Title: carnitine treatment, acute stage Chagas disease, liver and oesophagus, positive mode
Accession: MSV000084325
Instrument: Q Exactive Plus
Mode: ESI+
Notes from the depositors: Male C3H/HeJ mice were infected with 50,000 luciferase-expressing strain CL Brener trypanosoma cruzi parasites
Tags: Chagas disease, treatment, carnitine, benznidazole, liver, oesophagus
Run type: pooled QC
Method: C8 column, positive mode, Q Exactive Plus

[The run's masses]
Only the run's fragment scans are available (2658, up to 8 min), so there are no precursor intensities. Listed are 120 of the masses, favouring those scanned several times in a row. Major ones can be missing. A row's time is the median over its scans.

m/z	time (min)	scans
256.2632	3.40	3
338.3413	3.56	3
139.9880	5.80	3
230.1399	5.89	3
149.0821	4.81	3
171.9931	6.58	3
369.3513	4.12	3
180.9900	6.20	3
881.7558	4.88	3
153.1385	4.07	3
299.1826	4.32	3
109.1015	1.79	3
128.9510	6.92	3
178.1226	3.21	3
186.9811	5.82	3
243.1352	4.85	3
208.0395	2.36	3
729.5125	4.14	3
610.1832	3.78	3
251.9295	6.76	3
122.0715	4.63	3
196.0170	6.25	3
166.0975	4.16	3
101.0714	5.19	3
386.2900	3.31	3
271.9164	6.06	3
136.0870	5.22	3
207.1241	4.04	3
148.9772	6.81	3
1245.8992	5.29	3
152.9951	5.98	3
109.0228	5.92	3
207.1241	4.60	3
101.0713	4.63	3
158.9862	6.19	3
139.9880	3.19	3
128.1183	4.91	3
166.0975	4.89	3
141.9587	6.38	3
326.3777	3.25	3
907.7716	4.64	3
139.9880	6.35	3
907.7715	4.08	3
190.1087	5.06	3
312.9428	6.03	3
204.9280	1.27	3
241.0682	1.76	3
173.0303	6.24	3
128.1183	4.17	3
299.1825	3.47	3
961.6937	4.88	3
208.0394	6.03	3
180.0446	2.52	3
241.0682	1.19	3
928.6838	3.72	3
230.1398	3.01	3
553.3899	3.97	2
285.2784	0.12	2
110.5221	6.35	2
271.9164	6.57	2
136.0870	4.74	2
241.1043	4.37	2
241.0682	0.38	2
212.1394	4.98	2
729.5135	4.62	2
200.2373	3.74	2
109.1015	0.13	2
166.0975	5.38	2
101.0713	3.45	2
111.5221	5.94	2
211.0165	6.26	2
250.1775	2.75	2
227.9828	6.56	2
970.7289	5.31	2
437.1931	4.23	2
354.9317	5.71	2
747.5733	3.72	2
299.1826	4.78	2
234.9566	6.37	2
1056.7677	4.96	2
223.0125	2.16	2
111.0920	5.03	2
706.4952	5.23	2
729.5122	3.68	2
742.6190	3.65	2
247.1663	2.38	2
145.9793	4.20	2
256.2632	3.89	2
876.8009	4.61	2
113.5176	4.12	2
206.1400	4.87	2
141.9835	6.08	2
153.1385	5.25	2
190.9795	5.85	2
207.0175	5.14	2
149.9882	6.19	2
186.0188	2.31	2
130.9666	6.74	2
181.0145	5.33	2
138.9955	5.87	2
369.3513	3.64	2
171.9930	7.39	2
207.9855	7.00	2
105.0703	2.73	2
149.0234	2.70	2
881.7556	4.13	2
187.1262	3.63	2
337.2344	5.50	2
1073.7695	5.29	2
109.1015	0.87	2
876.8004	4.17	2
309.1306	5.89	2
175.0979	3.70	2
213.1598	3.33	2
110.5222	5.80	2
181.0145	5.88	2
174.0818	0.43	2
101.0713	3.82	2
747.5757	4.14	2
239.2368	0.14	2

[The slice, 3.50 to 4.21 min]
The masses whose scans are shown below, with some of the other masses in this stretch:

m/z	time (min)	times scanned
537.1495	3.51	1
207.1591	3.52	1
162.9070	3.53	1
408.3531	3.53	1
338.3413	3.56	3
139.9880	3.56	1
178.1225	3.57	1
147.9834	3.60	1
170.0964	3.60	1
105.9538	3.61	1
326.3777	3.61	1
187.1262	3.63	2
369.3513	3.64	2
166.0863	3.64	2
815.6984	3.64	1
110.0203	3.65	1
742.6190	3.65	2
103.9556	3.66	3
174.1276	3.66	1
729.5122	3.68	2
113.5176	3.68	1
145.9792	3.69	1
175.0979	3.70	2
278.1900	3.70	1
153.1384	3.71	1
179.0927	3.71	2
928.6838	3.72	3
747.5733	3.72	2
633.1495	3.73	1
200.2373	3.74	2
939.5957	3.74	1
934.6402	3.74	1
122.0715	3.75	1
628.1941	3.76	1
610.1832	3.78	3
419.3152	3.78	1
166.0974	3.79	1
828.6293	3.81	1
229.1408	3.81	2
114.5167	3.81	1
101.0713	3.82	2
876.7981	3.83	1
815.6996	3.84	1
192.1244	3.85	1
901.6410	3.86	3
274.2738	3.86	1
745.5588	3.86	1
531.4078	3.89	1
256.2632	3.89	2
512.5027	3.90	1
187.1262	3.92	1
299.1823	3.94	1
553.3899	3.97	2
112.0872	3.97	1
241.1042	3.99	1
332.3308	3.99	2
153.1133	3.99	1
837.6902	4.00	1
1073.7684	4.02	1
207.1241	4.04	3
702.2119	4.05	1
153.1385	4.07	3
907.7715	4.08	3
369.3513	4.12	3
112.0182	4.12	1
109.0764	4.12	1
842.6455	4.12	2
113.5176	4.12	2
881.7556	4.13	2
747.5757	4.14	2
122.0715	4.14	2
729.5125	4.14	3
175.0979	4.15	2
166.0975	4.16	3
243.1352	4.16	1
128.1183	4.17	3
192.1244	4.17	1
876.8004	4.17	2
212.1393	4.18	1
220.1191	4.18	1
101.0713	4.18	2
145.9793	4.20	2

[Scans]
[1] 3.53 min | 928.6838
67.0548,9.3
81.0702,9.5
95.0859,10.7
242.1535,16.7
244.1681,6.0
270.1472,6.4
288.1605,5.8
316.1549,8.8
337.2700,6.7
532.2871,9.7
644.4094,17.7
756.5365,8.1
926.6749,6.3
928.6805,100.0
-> Fragments with one fitting formula: 95.0859 C7H11+, 81.0702 C6H9+, 67.0548 C5H7+. No confident formula. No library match.

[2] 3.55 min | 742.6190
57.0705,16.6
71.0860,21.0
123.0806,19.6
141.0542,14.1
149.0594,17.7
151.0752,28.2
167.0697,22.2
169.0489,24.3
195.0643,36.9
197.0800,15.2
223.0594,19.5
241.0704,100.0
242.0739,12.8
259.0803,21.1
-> Fragments with one fitting formula: 123.0806 C8H11O+, 71.0860 C5H11+, 57.0705 C4H9+. No confident formula. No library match.

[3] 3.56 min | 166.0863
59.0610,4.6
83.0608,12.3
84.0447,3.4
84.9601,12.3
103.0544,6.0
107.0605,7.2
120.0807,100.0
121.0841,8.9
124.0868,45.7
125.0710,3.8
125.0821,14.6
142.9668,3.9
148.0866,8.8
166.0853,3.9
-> Likely Phenylalanine, NC(Cc1ccccc1)C(=O)O (C9H11NO2, [M+H]+). Confidence 0.88. Class: Carboxylic acids and derivatives.
Structure candidates for C9H11NO2 [M+H]+, most likely first: Phenylalanine, NC(Cc1ccccc1)C(=O)O 0.88; none of these 0.12
Assigned peaks: 103.0544: C8H7+ (loss of CH5NO2); 120.0807: C8H10N+ phenylalanine immonium; 166.0853: C9H12NO2+ precursor

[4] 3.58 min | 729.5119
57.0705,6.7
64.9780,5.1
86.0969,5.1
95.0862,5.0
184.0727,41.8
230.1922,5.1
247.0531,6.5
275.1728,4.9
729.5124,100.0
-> Fragments with one fitting formula: 95.0862 C7H11+, 86.0969 C5H12N+, 57.0705 C4H9+. No confident formula. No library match.

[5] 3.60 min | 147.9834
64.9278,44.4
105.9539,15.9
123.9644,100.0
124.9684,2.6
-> Reads as inorganic or metal-containing ion. Confidence 0.80.

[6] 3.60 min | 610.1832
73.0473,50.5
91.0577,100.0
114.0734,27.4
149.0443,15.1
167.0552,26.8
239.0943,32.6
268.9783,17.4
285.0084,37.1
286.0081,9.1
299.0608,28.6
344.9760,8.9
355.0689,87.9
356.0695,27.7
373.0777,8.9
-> Reads as siloxane background ion. Confidence 0.95.

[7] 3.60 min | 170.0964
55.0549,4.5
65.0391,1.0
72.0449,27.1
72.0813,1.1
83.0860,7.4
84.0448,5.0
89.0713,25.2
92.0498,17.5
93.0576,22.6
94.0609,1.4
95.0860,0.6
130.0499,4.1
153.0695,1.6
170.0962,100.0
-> Ion formula C12H12N+; adduct and structure open.

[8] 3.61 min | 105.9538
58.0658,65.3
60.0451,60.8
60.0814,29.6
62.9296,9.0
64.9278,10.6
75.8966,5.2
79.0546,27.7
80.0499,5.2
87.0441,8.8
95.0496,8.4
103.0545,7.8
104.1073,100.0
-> No confident formula. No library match.

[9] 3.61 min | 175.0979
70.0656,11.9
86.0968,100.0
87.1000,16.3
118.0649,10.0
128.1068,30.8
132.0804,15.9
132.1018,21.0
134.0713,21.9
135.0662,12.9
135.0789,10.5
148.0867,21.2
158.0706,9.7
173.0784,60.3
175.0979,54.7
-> Ion formula probably C9H11N4+. A better scan would help confirm this.

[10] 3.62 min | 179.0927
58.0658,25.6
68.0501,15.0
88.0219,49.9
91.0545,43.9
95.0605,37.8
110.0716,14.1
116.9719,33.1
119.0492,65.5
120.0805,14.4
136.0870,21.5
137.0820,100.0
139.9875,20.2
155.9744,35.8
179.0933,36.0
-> Ion formula probably C8H11N4O+. Confidence 0.76.
Assigned peaks: 58.0658: C3H8N+ (loss of C5H3N3O); 68.0501: C4H6N+ (loss of C4H5N3O); 95.0605: C5H7N2+ (loss of C3H4N2O); 110.0716: C5H8N3+ (loss of C3H3NO); 136.0870: C7H10N3+ (loss of HNCO); 137.0820: C6H9N4+ (loss of C2H2O); 179.0933: C8H11N4O+ precursor

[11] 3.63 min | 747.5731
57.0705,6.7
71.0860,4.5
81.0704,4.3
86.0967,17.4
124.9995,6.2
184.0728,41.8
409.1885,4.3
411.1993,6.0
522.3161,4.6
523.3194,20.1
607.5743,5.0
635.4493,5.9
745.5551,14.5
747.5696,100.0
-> Fragments with one fitting formula: 86.0967 C5H12N+, 81.0704 C6H9+, 71.0860 C5H11+, 57.0705 C4H9+. No confident formula. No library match.

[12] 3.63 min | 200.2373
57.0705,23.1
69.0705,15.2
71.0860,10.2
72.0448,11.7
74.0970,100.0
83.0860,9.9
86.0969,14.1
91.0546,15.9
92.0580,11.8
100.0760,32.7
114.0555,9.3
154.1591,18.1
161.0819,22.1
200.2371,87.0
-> Ion formula probably C13H30N+. Confidence 0.81.
Assigned peaks: 57.0705: C4H9+ (loss of C9H21N); 69.0705: C5H9+; 71.0860: C5H11+ (loss of C8H19N); 74.0970: C4H12N+ (loss of C9H18); 83.0860: C6H11+; 86.0969: C5H12N+ (loss of C8H18); 200.2371: C13H30N+ precursor

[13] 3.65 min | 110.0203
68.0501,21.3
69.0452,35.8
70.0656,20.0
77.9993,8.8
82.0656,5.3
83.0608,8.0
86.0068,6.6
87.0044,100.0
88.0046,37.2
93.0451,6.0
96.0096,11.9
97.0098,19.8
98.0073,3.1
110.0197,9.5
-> No confident formula. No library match.

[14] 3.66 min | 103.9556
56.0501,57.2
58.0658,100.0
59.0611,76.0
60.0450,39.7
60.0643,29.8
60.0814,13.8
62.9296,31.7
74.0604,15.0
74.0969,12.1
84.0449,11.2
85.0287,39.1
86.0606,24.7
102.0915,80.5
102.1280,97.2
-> No confident formula. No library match.

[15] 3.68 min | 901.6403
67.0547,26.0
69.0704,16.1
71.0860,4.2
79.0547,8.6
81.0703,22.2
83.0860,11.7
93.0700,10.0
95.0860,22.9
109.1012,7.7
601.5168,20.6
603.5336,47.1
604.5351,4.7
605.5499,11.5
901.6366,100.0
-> Fragments with one fitting formula: 109.1012 C8H13+, 95.0860 C7H11+, 93.0700 C7H9+, 83.0860 C6H11+, 81.0703 C6H9+, 79.0547 C6H7+, 71.0860 C5H11+, 69.0704 C5H9+, 67.0547 C5H7+. No confident formula. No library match.

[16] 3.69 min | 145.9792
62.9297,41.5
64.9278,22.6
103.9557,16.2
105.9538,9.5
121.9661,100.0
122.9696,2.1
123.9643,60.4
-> Reads as inorganic or metal-containing ion. Confidence 0.80.

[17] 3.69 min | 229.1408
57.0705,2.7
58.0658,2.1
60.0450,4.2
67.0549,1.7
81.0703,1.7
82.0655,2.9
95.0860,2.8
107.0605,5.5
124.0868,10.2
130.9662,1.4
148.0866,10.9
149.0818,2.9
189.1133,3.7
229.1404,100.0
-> Ion formula probably C10H22NaO4+. Another ion of the same compound would help confirm this. Confidence 0.70.
Assigned peaks: 57.0705: C4H9+ (loss of C6H13NaO4); 67.0549: C5H7+; 81.0703: C6H9+; 95.0860: C7H11+; 229.1404: C10H22NaO4+ precursor

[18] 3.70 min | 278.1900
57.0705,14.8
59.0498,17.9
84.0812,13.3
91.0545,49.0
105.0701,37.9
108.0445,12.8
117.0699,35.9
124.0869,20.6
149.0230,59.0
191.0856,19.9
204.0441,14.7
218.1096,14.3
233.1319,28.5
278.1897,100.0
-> Ion formula C20H24N+; adduct and structure open. Confidence 1.00. Class: Dibenzocycloheptenes.
Assigned peaks: 57.0705: C4H9+; 84.0812: C5H10N+ (loss of C15H14); 91.0545: C7H7+ (loss of C13H17N); 105.0701: C8H9+ (loss of C12H15N); 117.0699: C9H9+ (loss of C11H15N); 191.0856: C15H11+ (loss of C5H13N); 218.1096: C17H14+•; 233.1319: C18H17+ (loss of C2H7N); 278.1897: C20H24N+ precursor

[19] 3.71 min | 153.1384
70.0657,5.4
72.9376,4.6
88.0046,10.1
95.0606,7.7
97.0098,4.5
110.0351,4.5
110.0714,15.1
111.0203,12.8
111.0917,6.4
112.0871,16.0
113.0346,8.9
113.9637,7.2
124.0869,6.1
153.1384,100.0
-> Ion formula probably C9H17N2+. A better scan would help confirm this.

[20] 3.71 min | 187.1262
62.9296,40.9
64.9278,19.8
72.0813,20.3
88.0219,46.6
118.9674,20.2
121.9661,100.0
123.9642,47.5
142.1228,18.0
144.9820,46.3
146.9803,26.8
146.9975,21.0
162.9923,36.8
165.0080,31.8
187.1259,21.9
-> Ion formula probably C9H19N2S+. This spectrum alone may not be enough to confirm it. Some main peaks are unassigned, so the spectrum may be mixed.

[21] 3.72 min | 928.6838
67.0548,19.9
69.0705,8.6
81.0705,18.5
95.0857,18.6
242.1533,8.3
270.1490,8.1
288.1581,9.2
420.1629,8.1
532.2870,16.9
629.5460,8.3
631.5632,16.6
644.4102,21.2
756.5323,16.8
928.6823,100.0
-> Fragments with one fitting formula: 95.0857 C7H11+, 81.0705 C6H9+, 69.0705 C5H9+, 67.0548 C5H7+. No confident formula. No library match.

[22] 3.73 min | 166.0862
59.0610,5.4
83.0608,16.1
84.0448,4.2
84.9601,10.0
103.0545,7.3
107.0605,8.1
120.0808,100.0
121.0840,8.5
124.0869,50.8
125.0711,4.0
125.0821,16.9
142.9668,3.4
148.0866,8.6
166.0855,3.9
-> Likely Phenylalanine, NC(Cc1ccccc1)C(=O)O (C9H11NO2, [M+H]+). Confidence 0.88. Class: Carboxylic acids and derivatives.
Structure candidates for C9H11NO2 [M+H]+, most likely first: Phenylalanine, NC(Cc1ccccc1)C(=O)O 0.88; none of these 0.12
Assigned peaks: 84.0448: C4H6NO+ (loss of C5H6O); 103.0545: C8H7+ (loss of CH5NO2); 120.0808: C8H10N+ phenylalanine immonium; 166.0855: C9H12NO2+ precursor

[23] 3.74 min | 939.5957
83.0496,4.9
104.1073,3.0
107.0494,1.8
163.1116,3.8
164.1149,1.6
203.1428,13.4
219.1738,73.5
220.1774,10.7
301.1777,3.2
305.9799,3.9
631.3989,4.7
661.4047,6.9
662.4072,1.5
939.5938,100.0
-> Tentatively CC(C)(C)c1cc(CCC(=O)OCC(CO)(COC(=O)CCc2cc(C(C)(C)C)c(O)c(C(C)(C)C)c2)COC(=O)CCc2cc(C(C)(C)C)c(O)c(C(C)(C)C)c2)cc(C(C)(C)C)c1O (C56H84O10, [M+Na]+). Confidence 0.67.
Structure candidates for C56H84O10 [M+Na]+, most likely first: CC(C)(C)c1cc(CCC(=O)OCC(CO)(COC(=O)CCc2cc(C(C)(C)C)c(O)c(C(C)(C)C)c2)COC(=O)CCc2cc(C(C)(C)C)c(O)c(C(C)(C)C)c2)cc(C(C)(C)C)c1O 0.67; none of these 0.33
Assigned peaks: 83.0496: C5H7O+; 163.1116: C11H15O+; 203.1428: C14H19O+; 219.1738: C15H23O+; 301.1777: C17H26NaO3+; 661.4047: C39H58NaO7+; 939.5938: C56H84NaO10+ precursor

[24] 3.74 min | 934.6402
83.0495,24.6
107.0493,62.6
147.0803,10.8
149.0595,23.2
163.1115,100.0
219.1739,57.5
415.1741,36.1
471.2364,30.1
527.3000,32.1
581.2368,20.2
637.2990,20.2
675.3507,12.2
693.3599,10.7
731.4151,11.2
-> Elutes with scan 23, and together they fit one molecule, C56H84O10, as [M+Na]+ there and [M+NH4]+ here. Likely CC(C)(C)c1cc(CCC(=O)OCC(CO)(COC(=O)CCc2cc(C(C)(C)C)c(O)c(C(C)(C)C)c2)COC(=O)CCc2cc(C(C)(C)C)c(O)c(C(C)(C)C)c2)cc(C(C)(C)C)c1O (C56H84O10, [M+NH4]+). Confidence 0.75.
Structure candidates for C56H84O10 [M+NH4]+, most likely first: CC(C)(C)c1cc(CCC(=O)OCC(CO)(COC(=O)CCc2cc(C(C)(C)C)c(O)c(C(C)(C)C)c2)COC(=O)CCc2cc(C(C)(C)C)c(O)c(C(C)(C)C)c2)cc(C(C)(C)C)c1O 0.75; none of these 0.25
Assigned peaks: 83.0495: C5H7O+; 107.0493: C7H7O+ hydroxybenzyl; 147.0803: C10H11O+; 149.0595: C9H9O2+; 163.1115: C11H15O+; 219.1739: C15H23O+ (piece *Cc1cc(C(C)(C)C)c(O)c(C(C)(C)C)c1); 415.1741: C23H27O7+; 471.2364: C27H35O7+; 527.3000: C31H43O7+; 581.2368: C32H37O10+; 637.2990: C36H45O10+

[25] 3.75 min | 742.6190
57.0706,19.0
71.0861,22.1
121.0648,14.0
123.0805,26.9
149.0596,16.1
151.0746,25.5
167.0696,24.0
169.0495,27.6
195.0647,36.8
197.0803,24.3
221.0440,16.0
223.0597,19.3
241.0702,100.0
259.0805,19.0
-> Fragments with one fitting formula: 123.0805 C8H11O+, 121.0648 C8H9O+, 71.0861 C5H11+, 57.0706 C4H9+. No confident formula. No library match.

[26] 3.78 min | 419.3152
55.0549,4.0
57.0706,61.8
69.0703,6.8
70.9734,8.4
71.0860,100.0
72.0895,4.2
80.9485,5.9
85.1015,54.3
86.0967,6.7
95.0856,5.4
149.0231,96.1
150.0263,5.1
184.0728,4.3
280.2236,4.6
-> Best formula C26H42O4 as [M+H]+; not identified further.
Assigned peaks: 55.0549: C4H7+; 57.0706: C4H9+; 69.0703: C5H9+; 71.0860: C5H11+; 85.1015: C6H13+; 95.0856: C7H11+; 149.0231: C8H5O3+

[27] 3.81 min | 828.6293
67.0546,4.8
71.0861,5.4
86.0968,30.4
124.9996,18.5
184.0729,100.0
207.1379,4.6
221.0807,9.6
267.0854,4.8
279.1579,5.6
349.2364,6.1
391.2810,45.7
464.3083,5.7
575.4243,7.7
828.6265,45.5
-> Fragments with one fitting formula: 86.0968 C5H12N+, 71.0861 C5H11+. No confident formula. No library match.

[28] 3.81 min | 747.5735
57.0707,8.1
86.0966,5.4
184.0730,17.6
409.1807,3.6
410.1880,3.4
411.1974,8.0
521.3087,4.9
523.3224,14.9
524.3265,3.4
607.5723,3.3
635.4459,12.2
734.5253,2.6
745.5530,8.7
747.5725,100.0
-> Fragments with one fitting formula: 86.0966 C5H12N+. No confident formula. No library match.

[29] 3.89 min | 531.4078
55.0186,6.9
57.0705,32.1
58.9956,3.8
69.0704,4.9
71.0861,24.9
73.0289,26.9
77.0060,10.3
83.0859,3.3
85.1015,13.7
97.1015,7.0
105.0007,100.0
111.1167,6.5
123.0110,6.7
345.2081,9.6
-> [M+H]+ of C30H58O5S; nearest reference CCCCCCCCCCCCOC(=O)CCSCCC(=O)OCCCCCCC(O)CCCCC, or a close isomer. The spectrum does not place double bonds or branches. Compound class: Organic acids and derivatives > Carboxylic acids and derivatives.
Assigned peaks: 71.0861: C5H11+; 73.0289: C3H5O2+; 77.0060: C2H5OS+; 83.0859: C6H11+; 85.1015: C6H13+; 97.1015: C7H13+; 105.0007: C3H5O2S+; 111.1167: C8H15+; 123.0110: C3H7O3S+; 345.2081: C18H33O4S+ (loss of C12H26O)

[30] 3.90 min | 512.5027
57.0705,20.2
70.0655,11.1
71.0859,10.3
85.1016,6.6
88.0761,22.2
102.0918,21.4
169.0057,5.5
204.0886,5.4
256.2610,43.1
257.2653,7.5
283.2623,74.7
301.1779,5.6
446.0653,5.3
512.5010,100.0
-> Ion formula C32H66NO3+; adduct and structure open. Confidence 0.99.
Assigned peaks: 57.0705: C4H9+; 70.0655: C4H8N+; 71.0859: C5H11+; 85.1016: C6H13+; 88.0761: C4H10NO+; 102.0918: C5H12NO+; 283.2623: C18H35O2+; 512.5010: C32H66NO3+ precursor

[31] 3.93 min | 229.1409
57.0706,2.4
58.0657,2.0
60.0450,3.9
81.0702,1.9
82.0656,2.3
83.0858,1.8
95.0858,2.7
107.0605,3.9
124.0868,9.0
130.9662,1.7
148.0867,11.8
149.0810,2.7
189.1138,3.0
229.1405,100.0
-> Likely formula C10H22O4 ([M+Na]+, ion C10H22NaO4+). Confidence 0.90. Class: Organooxygen compounds. Another ion of the same compound would help confirm this.
Assigned peaks: 57.0706: C4H9+ (loss of C6H13NaO4); 81.0702: C6H9+; 83.0858: C6H11+; 95.0858: C7H11+; 149.0810: C6H13O4+ (loss of C4H9Na); 229.1405: C10H22NaO4+ precursor

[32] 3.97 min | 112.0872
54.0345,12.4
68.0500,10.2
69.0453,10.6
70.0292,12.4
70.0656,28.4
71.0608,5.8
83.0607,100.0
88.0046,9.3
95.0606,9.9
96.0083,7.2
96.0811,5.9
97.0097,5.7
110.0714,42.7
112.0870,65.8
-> Likely formula C5H9N3 ([M+H]+, ion C5H10N3+). Confidence 0.91.
Assigned peaks: 54.0345: C3H4N+ (loss of C2H6N2); 68.0500: C4H6N+ (loss of CH4N2); 69.0453: C3H5N2+ (loss of C2H5N); 70.0656: C4H8N+ (loss of CH2N2); 71.0608: C3H7N2+ (loss of C2H3N); 83.0607: C4H7N2+ (loss of CH3N); 95.0606: C5H7N2+ (loss of NH3); 112.0870: C5H10N3+ precursor

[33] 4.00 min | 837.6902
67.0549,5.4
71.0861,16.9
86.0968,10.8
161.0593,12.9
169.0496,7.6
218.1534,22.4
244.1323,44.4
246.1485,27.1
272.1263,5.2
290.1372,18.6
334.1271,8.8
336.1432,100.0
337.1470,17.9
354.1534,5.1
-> Fragments with one fitting formula: 86.0968 C5H12N+, 71.0861 C5H11+, 67.0549 C5H7+. No confident formula. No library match.

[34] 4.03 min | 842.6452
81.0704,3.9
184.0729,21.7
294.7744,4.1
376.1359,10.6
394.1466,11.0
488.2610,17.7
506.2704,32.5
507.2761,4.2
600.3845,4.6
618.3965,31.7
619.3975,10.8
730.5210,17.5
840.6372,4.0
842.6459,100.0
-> Fragments with one fitting formula: 81.0704 C6H9+. No confident formula. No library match.

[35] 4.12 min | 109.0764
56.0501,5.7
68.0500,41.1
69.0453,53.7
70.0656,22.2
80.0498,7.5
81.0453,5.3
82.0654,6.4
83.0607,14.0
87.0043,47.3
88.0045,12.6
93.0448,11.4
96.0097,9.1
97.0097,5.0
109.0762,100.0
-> Ion formula C6H9N2+; adduct and structure open. Confidence 0.90.
Assigned peaks: 56.0501: C3H6N+ (loss of C3H3N); 68.0500: C4H6N+ (loss of C2H3N); 69.0453: C3H5N2+ (loss of C3H4); 70.0656: C4H8N+ (loss of C2HN); 80.0498: C5H6N+ (loss of CH3N); 81.0453: C4H5N2+ (loss of C2H4); 82.0654: C5H8N+ (loss of HCN); 83.0607: C4H7N2+ (loss of C2H2); 93.0448: C5H5N2+ (loss of CH4); 109.0762: C6H9N2+ precursor

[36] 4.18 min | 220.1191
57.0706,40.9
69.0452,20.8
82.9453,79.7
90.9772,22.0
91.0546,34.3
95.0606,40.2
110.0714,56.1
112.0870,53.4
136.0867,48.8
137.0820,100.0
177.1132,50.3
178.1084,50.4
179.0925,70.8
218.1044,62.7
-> Ion formula C10H14N5O+; adduct and structure open. Another ion of the same compound would help confirm this. Confidence 0.94.
Assigned peaks: 57.0706: C4H9+ (loss of C6H5N5O); 69.0452: C3H5N2+ (loss of C7H9N3O); 91.0546: C7H7+ (loss of C3H7N5O); 95.0606: C5H7N2+ (loss of C5H7N3O); 110.0714: C5H8N3+ (loss of C5H6N2O); 112.0870: C5H10N3+ (loss of C5H4N2O); 136.0867: C7H10N3+ (loss of C3H4N2O); 137.0820: C6H9N4+ (loss of C4H5NO); 178.1084: C8H12N5+ (loss of C2H2O); 179.0925: C8H11N4O+ (loss of C2H3N)

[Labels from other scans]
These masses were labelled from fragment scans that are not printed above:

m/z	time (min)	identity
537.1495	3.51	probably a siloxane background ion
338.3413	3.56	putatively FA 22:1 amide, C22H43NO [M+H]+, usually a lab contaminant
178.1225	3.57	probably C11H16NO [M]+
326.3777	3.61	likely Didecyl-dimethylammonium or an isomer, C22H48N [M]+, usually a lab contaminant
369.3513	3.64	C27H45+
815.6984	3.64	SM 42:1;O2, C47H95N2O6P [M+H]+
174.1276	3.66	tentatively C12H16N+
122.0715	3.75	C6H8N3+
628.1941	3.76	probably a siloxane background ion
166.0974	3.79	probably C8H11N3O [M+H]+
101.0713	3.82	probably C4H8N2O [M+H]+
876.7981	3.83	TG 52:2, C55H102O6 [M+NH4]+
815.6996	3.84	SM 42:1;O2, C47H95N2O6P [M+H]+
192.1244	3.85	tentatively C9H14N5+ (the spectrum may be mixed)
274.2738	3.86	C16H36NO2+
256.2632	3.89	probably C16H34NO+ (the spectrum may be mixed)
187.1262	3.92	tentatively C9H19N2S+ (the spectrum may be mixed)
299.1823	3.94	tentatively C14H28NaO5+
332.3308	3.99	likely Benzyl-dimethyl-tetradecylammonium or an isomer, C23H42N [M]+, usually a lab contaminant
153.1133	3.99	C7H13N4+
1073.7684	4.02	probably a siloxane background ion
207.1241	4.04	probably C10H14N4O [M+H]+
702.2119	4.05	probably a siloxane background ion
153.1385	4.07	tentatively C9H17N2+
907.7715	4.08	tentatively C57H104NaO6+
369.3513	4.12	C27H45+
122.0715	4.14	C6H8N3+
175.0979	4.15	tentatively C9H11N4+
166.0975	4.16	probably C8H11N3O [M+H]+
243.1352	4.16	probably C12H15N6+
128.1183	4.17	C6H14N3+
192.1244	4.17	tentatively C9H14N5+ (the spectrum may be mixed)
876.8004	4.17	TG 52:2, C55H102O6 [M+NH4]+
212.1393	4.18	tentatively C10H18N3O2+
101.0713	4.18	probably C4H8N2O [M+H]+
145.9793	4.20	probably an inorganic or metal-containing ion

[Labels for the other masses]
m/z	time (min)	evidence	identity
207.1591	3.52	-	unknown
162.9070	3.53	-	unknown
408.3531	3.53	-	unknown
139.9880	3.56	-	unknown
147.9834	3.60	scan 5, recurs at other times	probably an inorganic or metal-containing ion (perhaps background, or a peak's tail)
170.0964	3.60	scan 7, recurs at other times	probably C12H12N+ (perhaps background, or a peak's tail)
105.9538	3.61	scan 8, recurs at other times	unknown (perhaps background, or a peak's tail)
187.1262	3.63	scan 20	tentatively C9H19N2S+ (the spectrum may be mixed)
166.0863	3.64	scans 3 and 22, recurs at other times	likely Phenylalanine, C9H11NO2 [M+H]+ (perhaps background, or a peak's tail)
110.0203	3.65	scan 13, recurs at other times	unknown (perhaps background, or a peak's tail)
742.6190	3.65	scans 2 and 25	unknown
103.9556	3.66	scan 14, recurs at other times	unknown (perhaps background, or a peak's tail)
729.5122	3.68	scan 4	unknown
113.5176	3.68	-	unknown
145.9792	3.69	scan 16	probably an inorganic or metal-containing ion
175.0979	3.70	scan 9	tentatively C9H11N4+
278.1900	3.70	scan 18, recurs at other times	C20H24N+ (perhaps background, or a peak's tail)
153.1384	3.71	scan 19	tentatively C9H17N2+
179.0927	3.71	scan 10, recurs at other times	tentatively C8H11N4O+ (perhaps background, or a peak's tail)
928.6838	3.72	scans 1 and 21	unknown
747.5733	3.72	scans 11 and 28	unknown
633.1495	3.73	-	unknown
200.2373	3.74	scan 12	tentatively C13H30N+
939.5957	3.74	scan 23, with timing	probably [M+Na]+ of the molecule that gives 934.6402 (C56H84O10), usually a lab contaminant
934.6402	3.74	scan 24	likely CC(C)(C)c1cc(CCC(=O)OCC(CO)(COC(=O)CCc2cc(C(C)(C)C)c(O)c(C(C)(C)C)c2)COC(=O)CCc2cc(C(C)(C)C)c(O)c(C(C)(C)C)c2)cc(C(C)(C)C)c1O, C56H84O10 [M+NH4]+, usually a lab contaminant
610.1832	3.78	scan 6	probably a siloxane background ion
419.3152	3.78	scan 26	probably C26H42O4 [M+H]+
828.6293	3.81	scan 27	unknown
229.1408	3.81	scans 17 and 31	probably C10H22O4 [M+Na]+
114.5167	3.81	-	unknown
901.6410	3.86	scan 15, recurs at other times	unknown (perhaps background, or a peak's tail)
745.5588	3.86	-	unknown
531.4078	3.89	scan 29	tentatively CCCCCCCCCCCCOC(=O)CCSCCC(=O)OCCCCCCC(O)CCCCC or an isomer, C30H58O5S [M+H]+, usually a lab contaminant
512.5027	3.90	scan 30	C32H66NO3+
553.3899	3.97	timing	probably [M+Na]+ of the molecule that gives 531.4078 (tentatively CCCCCCCCCCCCOC(=O)CCSCCC(=O)OCCCCCCC(O)CCCCC or an isomer), usually a lab contaminant
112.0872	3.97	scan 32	probably C5H9N3 [M+H]+
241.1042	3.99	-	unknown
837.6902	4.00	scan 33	unknown
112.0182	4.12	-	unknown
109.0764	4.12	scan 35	C6H9N2+
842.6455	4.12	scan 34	unknown
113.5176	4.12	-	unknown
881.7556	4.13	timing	probably [M+Na]+ of the molecule that gives 876.8004 (TG 52:2)
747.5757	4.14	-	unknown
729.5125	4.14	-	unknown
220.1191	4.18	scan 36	probably C10H14N5O+

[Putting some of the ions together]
- At 3.74 min, 2 masses probably come from one molecule, likely CC(C)(C)c1cc(CCC(=O)OCC(CO)(COC(=O)CCc2cc(C(C)(C)C)c(O)c(C(C)(C)C)c2)COC(=O)CCc2cc(C(C)(C)C)c(O)c(C(C)(C)C)c2)cc(C(C)(C)C)c1O (C56H84O10), usually a lab contaminant: 934.6402 [M+NH4]+ and 939.5957 [M+Na]+.
- At 3.89 min, 2 masses probably come from one molecule, tentatively CCCCCCCCCCCCOC(=O)CCSCCC(=O)OCCCCCCC(O)CCCCC or an isomer (C30H58O5S), usually a lab contaminant: 531.4078 [M+H]+ and 553.3899 [M+Na]+.
- At 4.17 min, 2 masses probably come from one molecule, TG 52:2 (C55H102O6): 876.8004 [M+NH4]+ and 881.7556 [M+Na]+.